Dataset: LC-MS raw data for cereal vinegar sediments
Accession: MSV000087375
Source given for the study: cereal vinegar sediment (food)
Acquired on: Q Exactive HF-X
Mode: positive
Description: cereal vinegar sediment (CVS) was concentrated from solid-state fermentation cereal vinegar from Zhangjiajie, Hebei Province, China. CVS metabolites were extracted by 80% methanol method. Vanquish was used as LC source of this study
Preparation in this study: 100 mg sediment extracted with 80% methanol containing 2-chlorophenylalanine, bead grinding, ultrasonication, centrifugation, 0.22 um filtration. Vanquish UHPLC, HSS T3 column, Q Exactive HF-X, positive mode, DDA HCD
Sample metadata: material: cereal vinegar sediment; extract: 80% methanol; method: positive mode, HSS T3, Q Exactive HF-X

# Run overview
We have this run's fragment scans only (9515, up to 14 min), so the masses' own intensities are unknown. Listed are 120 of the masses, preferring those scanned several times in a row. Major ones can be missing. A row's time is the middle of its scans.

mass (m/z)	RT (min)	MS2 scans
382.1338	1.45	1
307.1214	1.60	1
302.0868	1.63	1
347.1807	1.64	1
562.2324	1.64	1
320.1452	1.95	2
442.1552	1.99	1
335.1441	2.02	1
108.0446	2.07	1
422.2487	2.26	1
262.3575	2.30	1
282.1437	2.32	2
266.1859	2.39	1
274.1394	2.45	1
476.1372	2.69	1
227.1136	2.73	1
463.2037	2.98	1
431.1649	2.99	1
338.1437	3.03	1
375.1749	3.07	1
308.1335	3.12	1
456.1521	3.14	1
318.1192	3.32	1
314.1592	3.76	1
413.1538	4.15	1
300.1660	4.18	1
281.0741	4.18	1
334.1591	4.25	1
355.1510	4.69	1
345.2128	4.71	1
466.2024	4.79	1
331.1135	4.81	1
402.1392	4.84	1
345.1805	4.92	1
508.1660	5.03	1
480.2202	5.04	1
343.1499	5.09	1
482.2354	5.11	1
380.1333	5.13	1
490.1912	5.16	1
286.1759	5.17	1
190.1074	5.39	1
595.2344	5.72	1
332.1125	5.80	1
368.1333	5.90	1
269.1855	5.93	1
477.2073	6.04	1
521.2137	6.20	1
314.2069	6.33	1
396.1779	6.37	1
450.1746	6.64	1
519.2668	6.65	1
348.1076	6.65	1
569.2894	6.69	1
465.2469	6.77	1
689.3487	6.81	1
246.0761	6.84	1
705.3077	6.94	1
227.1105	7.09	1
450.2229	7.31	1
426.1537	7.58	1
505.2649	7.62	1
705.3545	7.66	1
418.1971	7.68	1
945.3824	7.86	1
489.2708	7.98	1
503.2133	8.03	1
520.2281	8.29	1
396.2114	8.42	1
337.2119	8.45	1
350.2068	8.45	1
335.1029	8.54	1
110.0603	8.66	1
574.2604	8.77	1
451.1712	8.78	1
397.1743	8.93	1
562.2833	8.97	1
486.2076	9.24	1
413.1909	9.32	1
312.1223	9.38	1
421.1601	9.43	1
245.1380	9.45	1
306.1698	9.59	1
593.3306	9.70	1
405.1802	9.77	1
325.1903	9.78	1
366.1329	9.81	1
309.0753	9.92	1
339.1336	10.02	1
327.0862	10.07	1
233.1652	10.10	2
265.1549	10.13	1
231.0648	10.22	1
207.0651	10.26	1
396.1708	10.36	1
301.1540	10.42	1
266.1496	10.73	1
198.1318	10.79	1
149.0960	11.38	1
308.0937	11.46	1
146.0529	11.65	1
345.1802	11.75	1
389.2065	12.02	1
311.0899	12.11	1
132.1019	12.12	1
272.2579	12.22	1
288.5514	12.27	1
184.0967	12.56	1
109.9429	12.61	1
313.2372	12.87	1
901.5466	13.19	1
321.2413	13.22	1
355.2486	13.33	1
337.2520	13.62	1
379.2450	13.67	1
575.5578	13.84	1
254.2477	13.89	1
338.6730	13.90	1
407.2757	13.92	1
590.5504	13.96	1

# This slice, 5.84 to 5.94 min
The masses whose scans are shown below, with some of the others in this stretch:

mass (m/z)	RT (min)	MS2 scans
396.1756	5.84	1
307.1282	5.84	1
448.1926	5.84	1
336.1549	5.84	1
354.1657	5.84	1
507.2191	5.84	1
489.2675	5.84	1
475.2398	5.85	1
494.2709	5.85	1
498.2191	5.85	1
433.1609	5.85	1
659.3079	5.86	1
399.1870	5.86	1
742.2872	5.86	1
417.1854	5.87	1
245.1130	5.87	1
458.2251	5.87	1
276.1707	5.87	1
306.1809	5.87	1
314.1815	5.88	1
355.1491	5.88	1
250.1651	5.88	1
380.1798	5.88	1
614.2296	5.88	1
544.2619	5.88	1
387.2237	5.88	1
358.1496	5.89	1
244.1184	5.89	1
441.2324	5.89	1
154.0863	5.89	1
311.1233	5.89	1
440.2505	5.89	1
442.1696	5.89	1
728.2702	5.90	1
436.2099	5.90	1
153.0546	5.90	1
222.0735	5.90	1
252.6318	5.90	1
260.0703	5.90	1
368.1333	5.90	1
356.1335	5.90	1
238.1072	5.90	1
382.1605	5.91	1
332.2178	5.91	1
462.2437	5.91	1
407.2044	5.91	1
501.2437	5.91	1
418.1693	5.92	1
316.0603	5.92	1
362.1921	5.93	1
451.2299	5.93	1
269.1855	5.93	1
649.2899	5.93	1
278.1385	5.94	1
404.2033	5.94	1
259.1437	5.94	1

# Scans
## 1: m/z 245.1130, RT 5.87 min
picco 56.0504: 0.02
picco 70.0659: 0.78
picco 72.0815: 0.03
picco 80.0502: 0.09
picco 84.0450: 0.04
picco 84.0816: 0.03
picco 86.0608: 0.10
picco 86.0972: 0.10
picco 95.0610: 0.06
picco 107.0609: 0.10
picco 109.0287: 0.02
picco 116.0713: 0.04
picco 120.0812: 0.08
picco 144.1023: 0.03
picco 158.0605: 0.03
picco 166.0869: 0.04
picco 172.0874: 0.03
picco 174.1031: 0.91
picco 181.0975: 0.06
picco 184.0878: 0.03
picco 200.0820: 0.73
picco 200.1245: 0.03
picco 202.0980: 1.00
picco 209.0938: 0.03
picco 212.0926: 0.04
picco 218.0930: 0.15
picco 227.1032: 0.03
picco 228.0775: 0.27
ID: Likely formula C10H16N2O5 ([M+H]+, ion C10H17N2O5+). Much of the strong signal is not assigned to this ion.

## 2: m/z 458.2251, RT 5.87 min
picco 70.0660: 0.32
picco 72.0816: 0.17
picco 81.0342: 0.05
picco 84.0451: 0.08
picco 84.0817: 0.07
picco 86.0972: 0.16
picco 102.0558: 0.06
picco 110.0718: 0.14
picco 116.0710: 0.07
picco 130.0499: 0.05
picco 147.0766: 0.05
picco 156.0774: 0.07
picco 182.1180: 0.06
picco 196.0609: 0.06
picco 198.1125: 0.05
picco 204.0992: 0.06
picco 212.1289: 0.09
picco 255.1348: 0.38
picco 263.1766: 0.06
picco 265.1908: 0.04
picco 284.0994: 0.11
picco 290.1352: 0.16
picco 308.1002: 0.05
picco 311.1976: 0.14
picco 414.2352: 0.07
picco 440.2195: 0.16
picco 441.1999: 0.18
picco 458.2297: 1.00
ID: Mass differences fit NH3 to 441.1999. By mass alone: 156.0774 C6H10N3O2+, 147.0766 C5H11N2O3+, 130.0499 C5H8NO3+, 116.0710 C5H10NO2+, 110.0718 C5H8N3+, 102.0558 C4H8NO2+, 86.0972 C5H12N+, 84.0817 C5H10N+, 84.0451 C4H6NO+, 81.0342 C5H5O+, 72.0816 C4H10N+, 70.0660 C4H8N+. Ranked ion formulas (unconfirmed): C19H32N5O8+, score 0.23. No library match.

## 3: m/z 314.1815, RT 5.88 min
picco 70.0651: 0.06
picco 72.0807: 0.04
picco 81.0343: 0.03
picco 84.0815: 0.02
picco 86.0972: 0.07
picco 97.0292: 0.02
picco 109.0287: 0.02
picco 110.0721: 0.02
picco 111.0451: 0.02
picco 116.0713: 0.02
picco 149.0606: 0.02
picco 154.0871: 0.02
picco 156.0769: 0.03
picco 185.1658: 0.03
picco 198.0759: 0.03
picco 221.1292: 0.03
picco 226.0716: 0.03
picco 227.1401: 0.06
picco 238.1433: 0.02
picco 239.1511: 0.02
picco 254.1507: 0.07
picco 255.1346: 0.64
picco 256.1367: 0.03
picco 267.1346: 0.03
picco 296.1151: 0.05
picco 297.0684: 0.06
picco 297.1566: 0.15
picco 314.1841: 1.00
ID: Tentative composition C13H24N5O4+.
Assigned peaks: m/z 70.0651 C4H8N+; m/z 72.0807 C4H10N+; m/z 81.0343 C5H5O+; m/z 86.0972 C5H12N+; m/z 156.0769 C6H10N3O2+; m/z 185.1658 C10H21N2O+; m/z 221.1292 C12H17N2O2+ (CH7N3O2 lost); m/z 227.1401 C11H19N2O3+ (C2H5N3O lost); m/z 254.1507 C12H20N3O3+ (CH4N2O lost); m/z 255.1346 C12H19N2O4+ (CH5N3 lost); m/z 297.1566 C13H21N4O4+ (NH3 lost); m/z 314.1841 C13H24N5O4+ (precursor)

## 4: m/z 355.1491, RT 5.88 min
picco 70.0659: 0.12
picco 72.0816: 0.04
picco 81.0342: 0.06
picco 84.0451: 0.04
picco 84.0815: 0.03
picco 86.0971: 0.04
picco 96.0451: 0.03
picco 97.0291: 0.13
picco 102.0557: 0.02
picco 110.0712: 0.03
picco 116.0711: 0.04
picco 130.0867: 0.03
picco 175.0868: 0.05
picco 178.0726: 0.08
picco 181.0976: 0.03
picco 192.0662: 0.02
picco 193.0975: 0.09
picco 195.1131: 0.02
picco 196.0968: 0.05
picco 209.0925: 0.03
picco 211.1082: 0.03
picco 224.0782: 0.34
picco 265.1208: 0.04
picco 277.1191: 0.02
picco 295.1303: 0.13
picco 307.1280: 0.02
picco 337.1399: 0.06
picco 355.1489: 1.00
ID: Mass differences fit H2O to 337.1399, C2H4O2 to 295.1303, C6H10O5 to 193.0975, C6H12O6 to 175.0868. Ranked ion formulas (unconfirmed): C16H23N2O7+, score 0.81. The first would be C16H22N2O7 as [M+H]+. Assuming C16H23N2O7+: peaks explained: 337.1399 C16H21N2O6+, 295.1303 C14H19N2O5+, 277.1191 C14H17N2O4+, 224.0782 C7H14NO7+, 211.1082 C10H15N2O3+, 209.0925 C10H13N2O3+, 196.0968 C10H14NO3+, 195.1131 C10H15N2O2+, 193.0975 C10H13N2O2+, 192.0662 C10H10NO3+, 181.0976 C9H13N2O2+, 178.0726 C6H12NO5+, 175.0868 C10H11N2O+, 130.0867 C6H12NO2+, 116.0711 C5H10NO2+, 102.0557 C4H8NO2+, 97.0291 C5H5O2+, 96.0451 C5H6NO+, 86.0971 C5H12N+, 84.0815 C5H10N+, 84.0451 C4H6NO+, 81.0342 C5H5O+, 72.0816 C4H10N+, 70.0659 C4H8N+. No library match.

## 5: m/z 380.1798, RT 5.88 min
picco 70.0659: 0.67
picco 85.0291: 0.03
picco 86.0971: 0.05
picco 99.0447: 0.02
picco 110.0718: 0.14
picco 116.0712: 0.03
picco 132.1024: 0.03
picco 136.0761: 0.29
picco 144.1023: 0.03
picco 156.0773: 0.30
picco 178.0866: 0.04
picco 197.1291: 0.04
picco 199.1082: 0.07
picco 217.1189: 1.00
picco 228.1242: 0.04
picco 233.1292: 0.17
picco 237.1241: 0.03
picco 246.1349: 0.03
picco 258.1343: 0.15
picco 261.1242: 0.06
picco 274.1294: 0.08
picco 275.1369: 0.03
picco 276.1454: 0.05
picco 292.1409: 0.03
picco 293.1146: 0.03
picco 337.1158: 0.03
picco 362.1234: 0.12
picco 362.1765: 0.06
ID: By mass alone: 156.0773 C6H10N3O2+, 136.0761 C8H10NO+, 110.0718 C5H8N3+, 70.0659 C4H8N+. No formula scored well. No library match.

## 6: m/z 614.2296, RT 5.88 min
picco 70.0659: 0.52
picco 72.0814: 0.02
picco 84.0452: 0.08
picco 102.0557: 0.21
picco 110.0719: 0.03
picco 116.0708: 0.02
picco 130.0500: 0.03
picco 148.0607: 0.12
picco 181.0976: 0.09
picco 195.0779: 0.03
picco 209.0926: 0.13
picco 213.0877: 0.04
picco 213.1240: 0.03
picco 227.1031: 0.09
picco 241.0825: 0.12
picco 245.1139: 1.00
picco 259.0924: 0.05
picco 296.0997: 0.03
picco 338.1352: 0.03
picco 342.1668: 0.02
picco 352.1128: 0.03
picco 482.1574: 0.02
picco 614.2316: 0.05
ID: By mass alone: 102.0557 C4H8NO2+, 84.0452 C4H6NO+, 70.0659 C4H8N+. No formula scored well. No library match.

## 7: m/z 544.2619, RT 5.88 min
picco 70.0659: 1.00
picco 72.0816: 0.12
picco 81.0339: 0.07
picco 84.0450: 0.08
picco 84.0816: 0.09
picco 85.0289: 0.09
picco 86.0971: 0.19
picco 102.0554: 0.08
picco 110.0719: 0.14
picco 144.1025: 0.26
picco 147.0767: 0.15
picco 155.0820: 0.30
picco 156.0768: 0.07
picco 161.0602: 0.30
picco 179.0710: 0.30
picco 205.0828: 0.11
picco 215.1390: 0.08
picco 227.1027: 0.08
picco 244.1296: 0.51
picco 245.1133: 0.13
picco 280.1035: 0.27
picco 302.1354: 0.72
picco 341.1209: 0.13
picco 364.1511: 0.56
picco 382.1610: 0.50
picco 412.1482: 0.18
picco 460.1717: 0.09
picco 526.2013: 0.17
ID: By mass alone: 156.0768 C6H10N3O2+, 155.0820 C7H11N2O2+, 147.0767 C5H11N2O3+, 144.1025 C7H14NO2+, 110.0719 C5H8N3+, 102.0554 C4H8NO2+, 86.0971 C5H12N+, 85.0289 C4H5O2+, 84.0816 C5H10N+, 84.0450 C4H6NO+, 81.0339 C5H5O+, 72.0816 C4H10N+, 70.0659 C4H8N+. Ranked ion formulas (unconfirmed): C32H38N3O3S+, score 0.20. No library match.

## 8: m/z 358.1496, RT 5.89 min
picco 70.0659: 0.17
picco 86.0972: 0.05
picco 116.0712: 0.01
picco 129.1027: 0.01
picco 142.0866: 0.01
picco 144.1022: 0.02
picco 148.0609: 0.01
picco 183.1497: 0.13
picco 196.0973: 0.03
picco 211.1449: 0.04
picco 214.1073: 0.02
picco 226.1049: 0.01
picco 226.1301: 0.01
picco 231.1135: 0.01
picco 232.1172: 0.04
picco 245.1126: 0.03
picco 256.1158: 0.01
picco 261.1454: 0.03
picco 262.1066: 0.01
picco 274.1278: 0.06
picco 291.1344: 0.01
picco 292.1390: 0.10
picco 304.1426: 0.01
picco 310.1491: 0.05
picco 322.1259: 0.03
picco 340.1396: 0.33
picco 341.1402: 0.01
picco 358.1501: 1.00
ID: Tentative composition C16H24NO8+. This ion alone may not settle the call.
Assigned peaks: m/z 70.0659 C4H8N+; m/z 86.0972 C5H12N+; m/z 144.1022 C7H14NO2+; m/z 196.0973 C10H14NO3+; m/z 340.1396 C16H22NO7+ (H2O lost); m/z 358.1501 C16H24NO8+ (precursor)

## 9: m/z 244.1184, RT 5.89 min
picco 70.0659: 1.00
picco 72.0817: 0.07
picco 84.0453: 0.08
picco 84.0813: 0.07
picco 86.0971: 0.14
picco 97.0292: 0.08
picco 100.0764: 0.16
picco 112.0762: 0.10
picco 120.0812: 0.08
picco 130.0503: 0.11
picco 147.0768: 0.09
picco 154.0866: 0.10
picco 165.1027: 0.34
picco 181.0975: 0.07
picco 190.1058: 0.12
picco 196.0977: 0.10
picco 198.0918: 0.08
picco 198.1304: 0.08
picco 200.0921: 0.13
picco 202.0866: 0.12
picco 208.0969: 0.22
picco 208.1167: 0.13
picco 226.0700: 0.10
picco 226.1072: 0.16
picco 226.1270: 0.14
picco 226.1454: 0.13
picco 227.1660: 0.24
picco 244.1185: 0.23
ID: Tentative composition C11H18NO5+. This scan alone may not settle the call.
Assigned peaks: m/z 70.0659 C4H8N+; m/z 72.0817 C4H10N+; m/z 84.0453 C4H6NO+; m/z 84.0813 C5H10N+; m/z 86.0971 C5H12N+; m/z 97.0292 C5H5O2+; m/z 100.0764 C5H10NO+; m/z 112.0762 C6H10NO+; m/z 120.0812 C8H10N+; m/z 130.0503 C5H8NO3+; m/z 154.0866 C8H12NO2+ (C3H6O3 lost); m/z 196.0977 C10H14NO3+ (CH4O2 lost); m/z 200.0921 C9H14NO4+ (C2H4O lost); m/z 208.0969 C11H14NO3+ (2 H2O lost); m/z 244.1185 C11H18NO5+ (precursor)

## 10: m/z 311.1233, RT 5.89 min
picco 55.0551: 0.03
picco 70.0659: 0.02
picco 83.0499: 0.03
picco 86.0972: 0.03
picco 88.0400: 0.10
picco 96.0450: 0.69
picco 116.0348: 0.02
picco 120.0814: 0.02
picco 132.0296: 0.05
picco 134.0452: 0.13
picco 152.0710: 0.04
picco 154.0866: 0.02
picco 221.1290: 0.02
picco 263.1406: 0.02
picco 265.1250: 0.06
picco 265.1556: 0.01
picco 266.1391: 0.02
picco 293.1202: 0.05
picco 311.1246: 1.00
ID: By mass alone: 152.0710 C8H10NO2+, 96.0450 C5H6NO+, 88.0400 C3H6NO2+. Ranked ion formulas (unconfirmed): C14H19N2O6+, score 0.46. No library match.

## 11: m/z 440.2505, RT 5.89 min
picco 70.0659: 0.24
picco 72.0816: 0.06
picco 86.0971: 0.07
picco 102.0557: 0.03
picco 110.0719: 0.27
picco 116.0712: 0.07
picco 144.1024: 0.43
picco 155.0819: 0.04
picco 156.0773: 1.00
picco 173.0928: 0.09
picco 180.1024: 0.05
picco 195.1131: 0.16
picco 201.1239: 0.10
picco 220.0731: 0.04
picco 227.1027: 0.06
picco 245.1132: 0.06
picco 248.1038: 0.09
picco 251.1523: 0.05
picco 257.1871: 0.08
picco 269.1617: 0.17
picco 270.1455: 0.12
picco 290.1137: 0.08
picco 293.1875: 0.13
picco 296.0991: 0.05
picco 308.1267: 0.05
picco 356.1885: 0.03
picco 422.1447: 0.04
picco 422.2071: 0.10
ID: Likely formula C20H33N5O6 ([M+H]+, ion C20H34N5O6+).
Assigned peaks: m/z 70.0659 C4H8N+; m/z 72.0816 C4H10N+; m/z 86.0971 C5H12N+; m/z 110.0719 C5H8N3+; m/z 116.0712 C5H10NO2+; m/z 144.1024 C7H14NO2+; m/z 155.0819 C7H11N2O2+; m/z 156.0773 C6H10N3O2+; m/z 173.0928 C7H13N2O3+; m/z 180.1024 C10H14NO2+; m/z 195.1131 C10H15N2O2+; m/z 201.1239 C9H17N2O3+; m/z 248.1038 C12H14N3O3+; m/z 251.1523 C12H19N4O2+; m/z 257.1871 C13H25N2O3+; m/z 269.1617 C12H21N4O3+; m/z 270.1455 C12H20N3O4+; m/z 293.1875 C16H25N2O3+

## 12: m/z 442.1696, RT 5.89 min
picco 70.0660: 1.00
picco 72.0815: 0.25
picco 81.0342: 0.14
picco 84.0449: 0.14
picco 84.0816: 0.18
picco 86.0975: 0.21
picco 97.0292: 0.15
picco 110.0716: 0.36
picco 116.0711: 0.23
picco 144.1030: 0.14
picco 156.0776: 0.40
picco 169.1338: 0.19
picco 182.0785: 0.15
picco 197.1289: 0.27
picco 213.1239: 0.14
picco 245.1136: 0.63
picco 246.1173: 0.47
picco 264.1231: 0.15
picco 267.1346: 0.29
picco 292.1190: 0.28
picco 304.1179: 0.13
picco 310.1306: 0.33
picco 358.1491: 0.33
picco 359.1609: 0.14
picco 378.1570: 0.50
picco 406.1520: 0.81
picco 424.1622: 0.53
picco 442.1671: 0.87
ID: Mass differences fit H2O to 424.1622. By mass alone: 156.0776 C6H10N3O2+, 144.1030 C7H14NO2+, 116.0711 C5H10NO2+, 110.0716 C5H8N3+, 97.0292 C5H5O2+, 84.0816 C5H10N+, 84.0449 C4H6NO+, 81.0342 C5H5O+, 72.0815 C4H10N+, 70.0660 C4H8N+. No formula scored well. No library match.

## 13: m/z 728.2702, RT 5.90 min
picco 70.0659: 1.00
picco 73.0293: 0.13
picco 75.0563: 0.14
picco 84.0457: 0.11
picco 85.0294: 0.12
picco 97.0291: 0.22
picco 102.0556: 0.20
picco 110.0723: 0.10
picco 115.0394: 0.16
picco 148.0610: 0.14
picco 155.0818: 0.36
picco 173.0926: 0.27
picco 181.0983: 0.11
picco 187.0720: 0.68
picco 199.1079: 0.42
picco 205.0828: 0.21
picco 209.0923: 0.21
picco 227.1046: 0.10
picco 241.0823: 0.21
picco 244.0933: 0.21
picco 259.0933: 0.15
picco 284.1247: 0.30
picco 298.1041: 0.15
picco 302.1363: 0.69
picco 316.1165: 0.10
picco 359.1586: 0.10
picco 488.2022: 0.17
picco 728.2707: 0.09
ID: By mass alone: 173.0926 C7H13N2O3+, 155.0818 C7H11N2O2+, 148.0610 C5H10NO4+, 115.0394 C5H7O3+, 102.0556 C4H8NO2+, 97.0291 C5H5O2+, 85.0294 C4H5O2+, 73.0293 C3H5O2+, 70.0659 C4H8N+. No formula scored well. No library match.

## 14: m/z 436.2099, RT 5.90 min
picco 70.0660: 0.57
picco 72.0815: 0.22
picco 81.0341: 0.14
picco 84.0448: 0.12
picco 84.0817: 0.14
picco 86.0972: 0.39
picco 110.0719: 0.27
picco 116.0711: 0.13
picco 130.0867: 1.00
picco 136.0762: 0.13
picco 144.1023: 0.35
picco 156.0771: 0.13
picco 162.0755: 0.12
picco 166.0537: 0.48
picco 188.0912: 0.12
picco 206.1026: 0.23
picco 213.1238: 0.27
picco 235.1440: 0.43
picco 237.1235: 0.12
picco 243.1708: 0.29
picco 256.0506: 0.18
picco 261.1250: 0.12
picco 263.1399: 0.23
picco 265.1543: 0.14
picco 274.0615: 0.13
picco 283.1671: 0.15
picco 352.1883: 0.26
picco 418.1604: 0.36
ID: By mass alone: 156.0771 C6H10N3O2+, 144.1023 C7H14NO2+, 136.0762 C8H10NO+, 130.0867 C6H12NO2+, 116.0711 C5H10NO2+, 110.0719 C5H8N3+, 86.0972 C5H12N+, 84.0817 C5H10N+, 84.0448 C4H6NO+, 81.0341 C5H5O+, 72.0815 C4H10N+, 70.0660 C4H8N+. No formula scored well. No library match.

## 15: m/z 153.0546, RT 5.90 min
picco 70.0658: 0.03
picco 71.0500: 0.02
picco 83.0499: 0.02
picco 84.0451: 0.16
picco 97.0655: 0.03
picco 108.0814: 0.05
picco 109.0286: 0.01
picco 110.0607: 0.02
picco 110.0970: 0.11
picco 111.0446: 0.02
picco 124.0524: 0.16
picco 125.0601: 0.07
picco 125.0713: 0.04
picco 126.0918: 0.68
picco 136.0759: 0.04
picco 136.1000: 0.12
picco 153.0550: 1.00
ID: Tentative composition C8H9O3+.

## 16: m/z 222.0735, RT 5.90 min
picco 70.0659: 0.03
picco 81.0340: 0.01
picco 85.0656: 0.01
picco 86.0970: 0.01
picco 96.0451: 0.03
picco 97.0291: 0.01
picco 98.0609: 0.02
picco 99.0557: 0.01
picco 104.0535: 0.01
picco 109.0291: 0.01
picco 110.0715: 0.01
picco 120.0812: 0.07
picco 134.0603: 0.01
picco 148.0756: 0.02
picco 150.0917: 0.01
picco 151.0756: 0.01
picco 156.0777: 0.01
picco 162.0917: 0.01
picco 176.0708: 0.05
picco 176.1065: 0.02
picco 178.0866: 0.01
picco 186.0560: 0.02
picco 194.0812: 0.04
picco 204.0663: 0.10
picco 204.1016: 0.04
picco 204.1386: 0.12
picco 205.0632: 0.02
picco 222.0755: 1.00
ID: By mass alone: 156.0777 C6H10N3O2+, 150.0917 C9H12NO+, 120.0812 C8H10N+, 109.0291 C6H5O2+, 98.0609 C5H8NO+, 97.0291 C5H5O2+, 96.0451 C5H6NO+, 86.0970 C5H12N+, 85.0656 C5H9O+, 81.0340 C5H5O+, 70.0659 C4H8N+. No formula scored well. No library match.

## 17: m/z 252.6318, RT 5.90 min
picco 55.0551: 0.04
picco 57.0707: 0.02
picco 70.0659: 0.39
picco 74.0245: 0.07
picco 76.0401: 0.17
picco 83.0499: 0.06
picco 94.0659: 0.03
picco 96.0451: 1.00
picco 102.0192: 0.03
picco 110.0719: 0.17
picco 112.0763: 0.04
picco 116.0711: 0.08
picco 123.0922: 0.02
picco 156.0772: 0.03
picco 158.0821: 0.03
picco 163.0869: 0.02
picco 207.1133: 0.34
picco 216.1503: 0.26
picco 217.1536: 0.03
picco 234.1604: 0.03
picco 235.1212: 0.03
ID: No formula scored well. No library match.

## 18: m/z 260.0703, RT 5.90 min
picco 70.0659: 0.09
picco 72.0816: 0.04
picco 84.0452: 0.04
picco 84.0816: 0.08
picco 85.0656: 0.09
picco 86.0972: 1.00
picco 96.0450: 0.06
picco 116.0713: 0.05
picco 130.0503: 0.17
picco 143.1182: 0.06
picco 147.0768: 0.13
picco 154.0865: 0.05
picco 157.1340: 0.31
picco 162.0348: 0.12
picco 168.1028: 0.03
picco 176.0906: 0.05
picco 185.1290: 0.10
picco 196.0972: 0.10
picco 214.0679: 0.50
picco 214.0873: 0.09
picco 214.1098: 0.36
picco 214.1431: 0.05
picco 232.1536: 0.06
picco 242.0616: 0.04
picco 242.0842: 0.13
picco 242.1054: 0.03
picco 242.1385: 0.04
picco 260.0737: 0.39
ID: Likely formula C9H13N3O4S ([M+H]+, ion C9H14N3O4S+).
Assigned peaks: m/z 70.0659 C4H8N+; m/z 84.0816 C5H10N+; m/z 85.0656 C5H9O+; m/z 86.0972 C5H12N+; m/z 96.0450 C5H6NO+; m/z 116.0713 C5H10NO2+; m/z 130.0503 C5H8NO3+; m/z 147.0768 C5H11N2O3+; m/z 154.0865 C8H12NO2+; m/z 162.0348 C4H8N3O2S+ (C5H6O2 lost); m/z 260.0737 C9H14N3O4S+ (precursor)

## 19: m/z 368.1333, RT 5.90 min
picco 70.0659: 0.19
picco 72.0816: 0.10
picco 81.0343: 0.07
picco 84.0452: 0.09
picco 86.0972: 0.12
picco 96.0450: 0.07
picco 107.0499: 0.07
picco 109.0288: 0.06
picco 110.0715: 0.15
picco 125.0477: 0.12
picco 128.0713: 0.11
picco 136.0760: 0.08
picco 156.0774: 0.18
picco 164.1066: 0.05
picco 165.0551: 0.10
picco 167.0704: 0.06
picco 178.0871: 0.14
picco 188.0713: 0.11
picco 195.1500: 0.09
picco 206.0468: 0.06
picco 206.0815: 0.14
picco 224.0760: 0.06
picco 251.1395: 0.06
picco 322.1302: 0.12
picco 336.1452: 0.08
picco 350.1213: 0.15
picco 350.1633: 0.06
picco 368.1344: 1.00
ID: Tentative composition C17H22NO8+. The call may need more than this one scan.
Assigned peaks: m/z 70.0659 C4H8N+; m/z 72.0816 C4H10N+; m/z 81.0343 C5H5O+; m/z 84.0452 C4H6NO+; m/z 86.0972 C5H12N+; m/z 96.0450 C5H6NO+; m/z 107.0499 C7H7O+; m/z 109.0288 C6H5O2+; m/z 125.0477 C6H7NO2+•; m/z 128.0713 C6H10NO2+; m/z 136.0760 C8H10NO+; m/z 165.0551 C9H9O3+; m/z 167.0704 C9H11O3+; m/z 178.0871 C10H12NO2+; m/z 188.0713 C11H10NO2+; m/z 206.0815 C11H12NO3+; m/z 322.1302 C16H20NO6+ (CH2O2 lost); m/z 368.1344 C17H22NO8+ (precursor)

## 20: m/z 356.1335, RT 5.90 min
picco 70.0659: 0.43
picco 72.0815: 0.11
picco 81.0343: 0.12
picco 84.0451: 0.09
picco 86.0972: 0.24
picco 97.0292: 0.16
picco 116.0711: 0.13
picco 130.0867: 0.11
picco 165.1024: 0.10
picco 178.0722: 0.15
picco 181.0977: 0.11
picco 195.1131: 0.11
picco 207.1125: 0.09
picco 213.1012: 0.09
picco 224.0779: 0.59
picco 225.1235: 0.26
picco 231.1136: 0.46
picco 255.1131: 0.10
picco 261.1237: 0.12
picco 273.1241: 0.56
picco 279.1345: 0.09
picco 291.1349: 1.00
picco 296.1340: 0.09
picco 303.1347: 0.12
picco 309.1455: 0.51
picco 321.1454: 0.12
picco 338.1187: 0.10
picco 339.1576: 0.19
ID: Tentative composition C16H22NO8+. This ion alone may not settle the call. Much of the strong signal is not assigned to this ion.

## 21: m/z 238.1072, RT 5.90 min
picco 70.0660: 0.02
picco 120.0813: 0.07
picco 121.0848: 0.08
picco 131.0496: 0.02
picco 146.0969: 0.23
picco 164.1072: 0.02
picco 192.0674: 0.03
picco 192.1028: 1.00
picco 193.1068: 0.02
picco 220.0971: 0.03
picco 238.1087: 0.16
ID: Composition C12H16NO4+; not identified further.
Assigned peaks: m/z 120.0813 C8H10N+; m/z 146.0969 C10H12N+ (C2H4O4 lost); m/z 192.1028 C11H14NO2+ (CH2O2 lost); m/z 238.1087 C12H16NO4+ (precursor)

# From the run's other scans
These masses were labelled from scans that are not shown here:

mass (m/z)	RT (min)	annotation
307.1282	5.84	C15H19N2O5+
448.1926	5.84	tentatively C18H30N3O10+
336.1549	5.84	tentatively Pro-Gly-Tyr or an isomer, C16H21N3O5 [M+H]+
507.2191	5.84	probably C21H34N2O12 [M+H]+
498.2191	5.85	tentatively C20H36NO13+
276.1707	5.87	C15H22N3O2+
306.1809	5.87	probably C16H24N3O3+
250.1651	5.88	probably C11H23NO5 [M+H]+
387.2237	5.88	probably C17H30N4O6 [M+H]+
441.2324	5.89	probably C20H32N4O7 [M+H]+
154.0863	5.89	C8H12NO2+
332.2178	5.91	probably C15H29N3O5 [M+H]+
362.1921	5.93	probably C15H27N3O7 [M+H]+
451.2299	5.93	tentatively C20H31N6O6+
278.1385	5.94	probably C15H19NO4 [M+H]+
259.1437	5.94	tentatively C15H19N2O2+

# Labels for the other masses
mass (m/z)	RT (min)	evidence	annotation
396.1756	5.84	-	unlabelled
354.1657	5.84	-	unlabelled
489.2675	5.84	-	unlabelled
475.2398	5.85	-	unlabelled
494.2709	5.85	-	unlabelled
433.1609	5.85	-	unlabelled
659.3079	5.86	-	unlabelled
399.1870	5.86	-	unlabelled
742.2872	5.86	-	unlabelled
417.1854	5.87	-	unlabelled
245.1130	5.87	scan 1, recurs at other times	probably C10H16N2O5 [M+H]+ (the spectrum may be mixed) (perhaps background, or a peak's tail)
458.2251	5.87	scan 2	unlabelled
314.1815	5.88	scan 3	tentatively C13H24N5O4+
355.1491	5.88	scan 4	unlabelled
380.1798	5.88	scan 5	unlabelled
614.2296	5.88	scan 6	unlabelled
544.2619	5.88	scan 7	unlabelled
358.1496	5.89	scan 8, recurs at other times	tentatively C16H24NO8+ (perhaps background, or a peak's tail)
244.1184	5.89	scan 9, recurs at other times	tentatively C11H18NO5+ (perhaps background, or a peak's tail)
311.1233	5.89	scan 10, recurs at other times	unlabelled (perhaps background, or a peak's tail)
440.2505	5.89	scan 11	probably C20H33N5O6 [M+H]+
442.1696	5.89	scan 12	unlabelled
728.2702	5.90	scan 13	unlabelled
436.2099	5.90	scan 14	unlabelled
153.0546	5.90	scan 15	tentatively C8H9O3+
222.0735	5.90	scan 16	unlabelled
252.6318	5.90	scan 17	unlabelled
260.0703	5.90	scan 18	probably C9H13N3O4S [M+H]+
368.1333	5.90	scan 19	tentatively C17H22NO8+
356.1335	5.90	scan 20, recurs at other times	tentatively C16H22NO8+ (the spectrum may be mixed) (perhaps background, or a peak's tail)
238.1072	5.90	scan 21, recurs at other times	C12H16NO4+ (perhaps background, or a peak's tail)
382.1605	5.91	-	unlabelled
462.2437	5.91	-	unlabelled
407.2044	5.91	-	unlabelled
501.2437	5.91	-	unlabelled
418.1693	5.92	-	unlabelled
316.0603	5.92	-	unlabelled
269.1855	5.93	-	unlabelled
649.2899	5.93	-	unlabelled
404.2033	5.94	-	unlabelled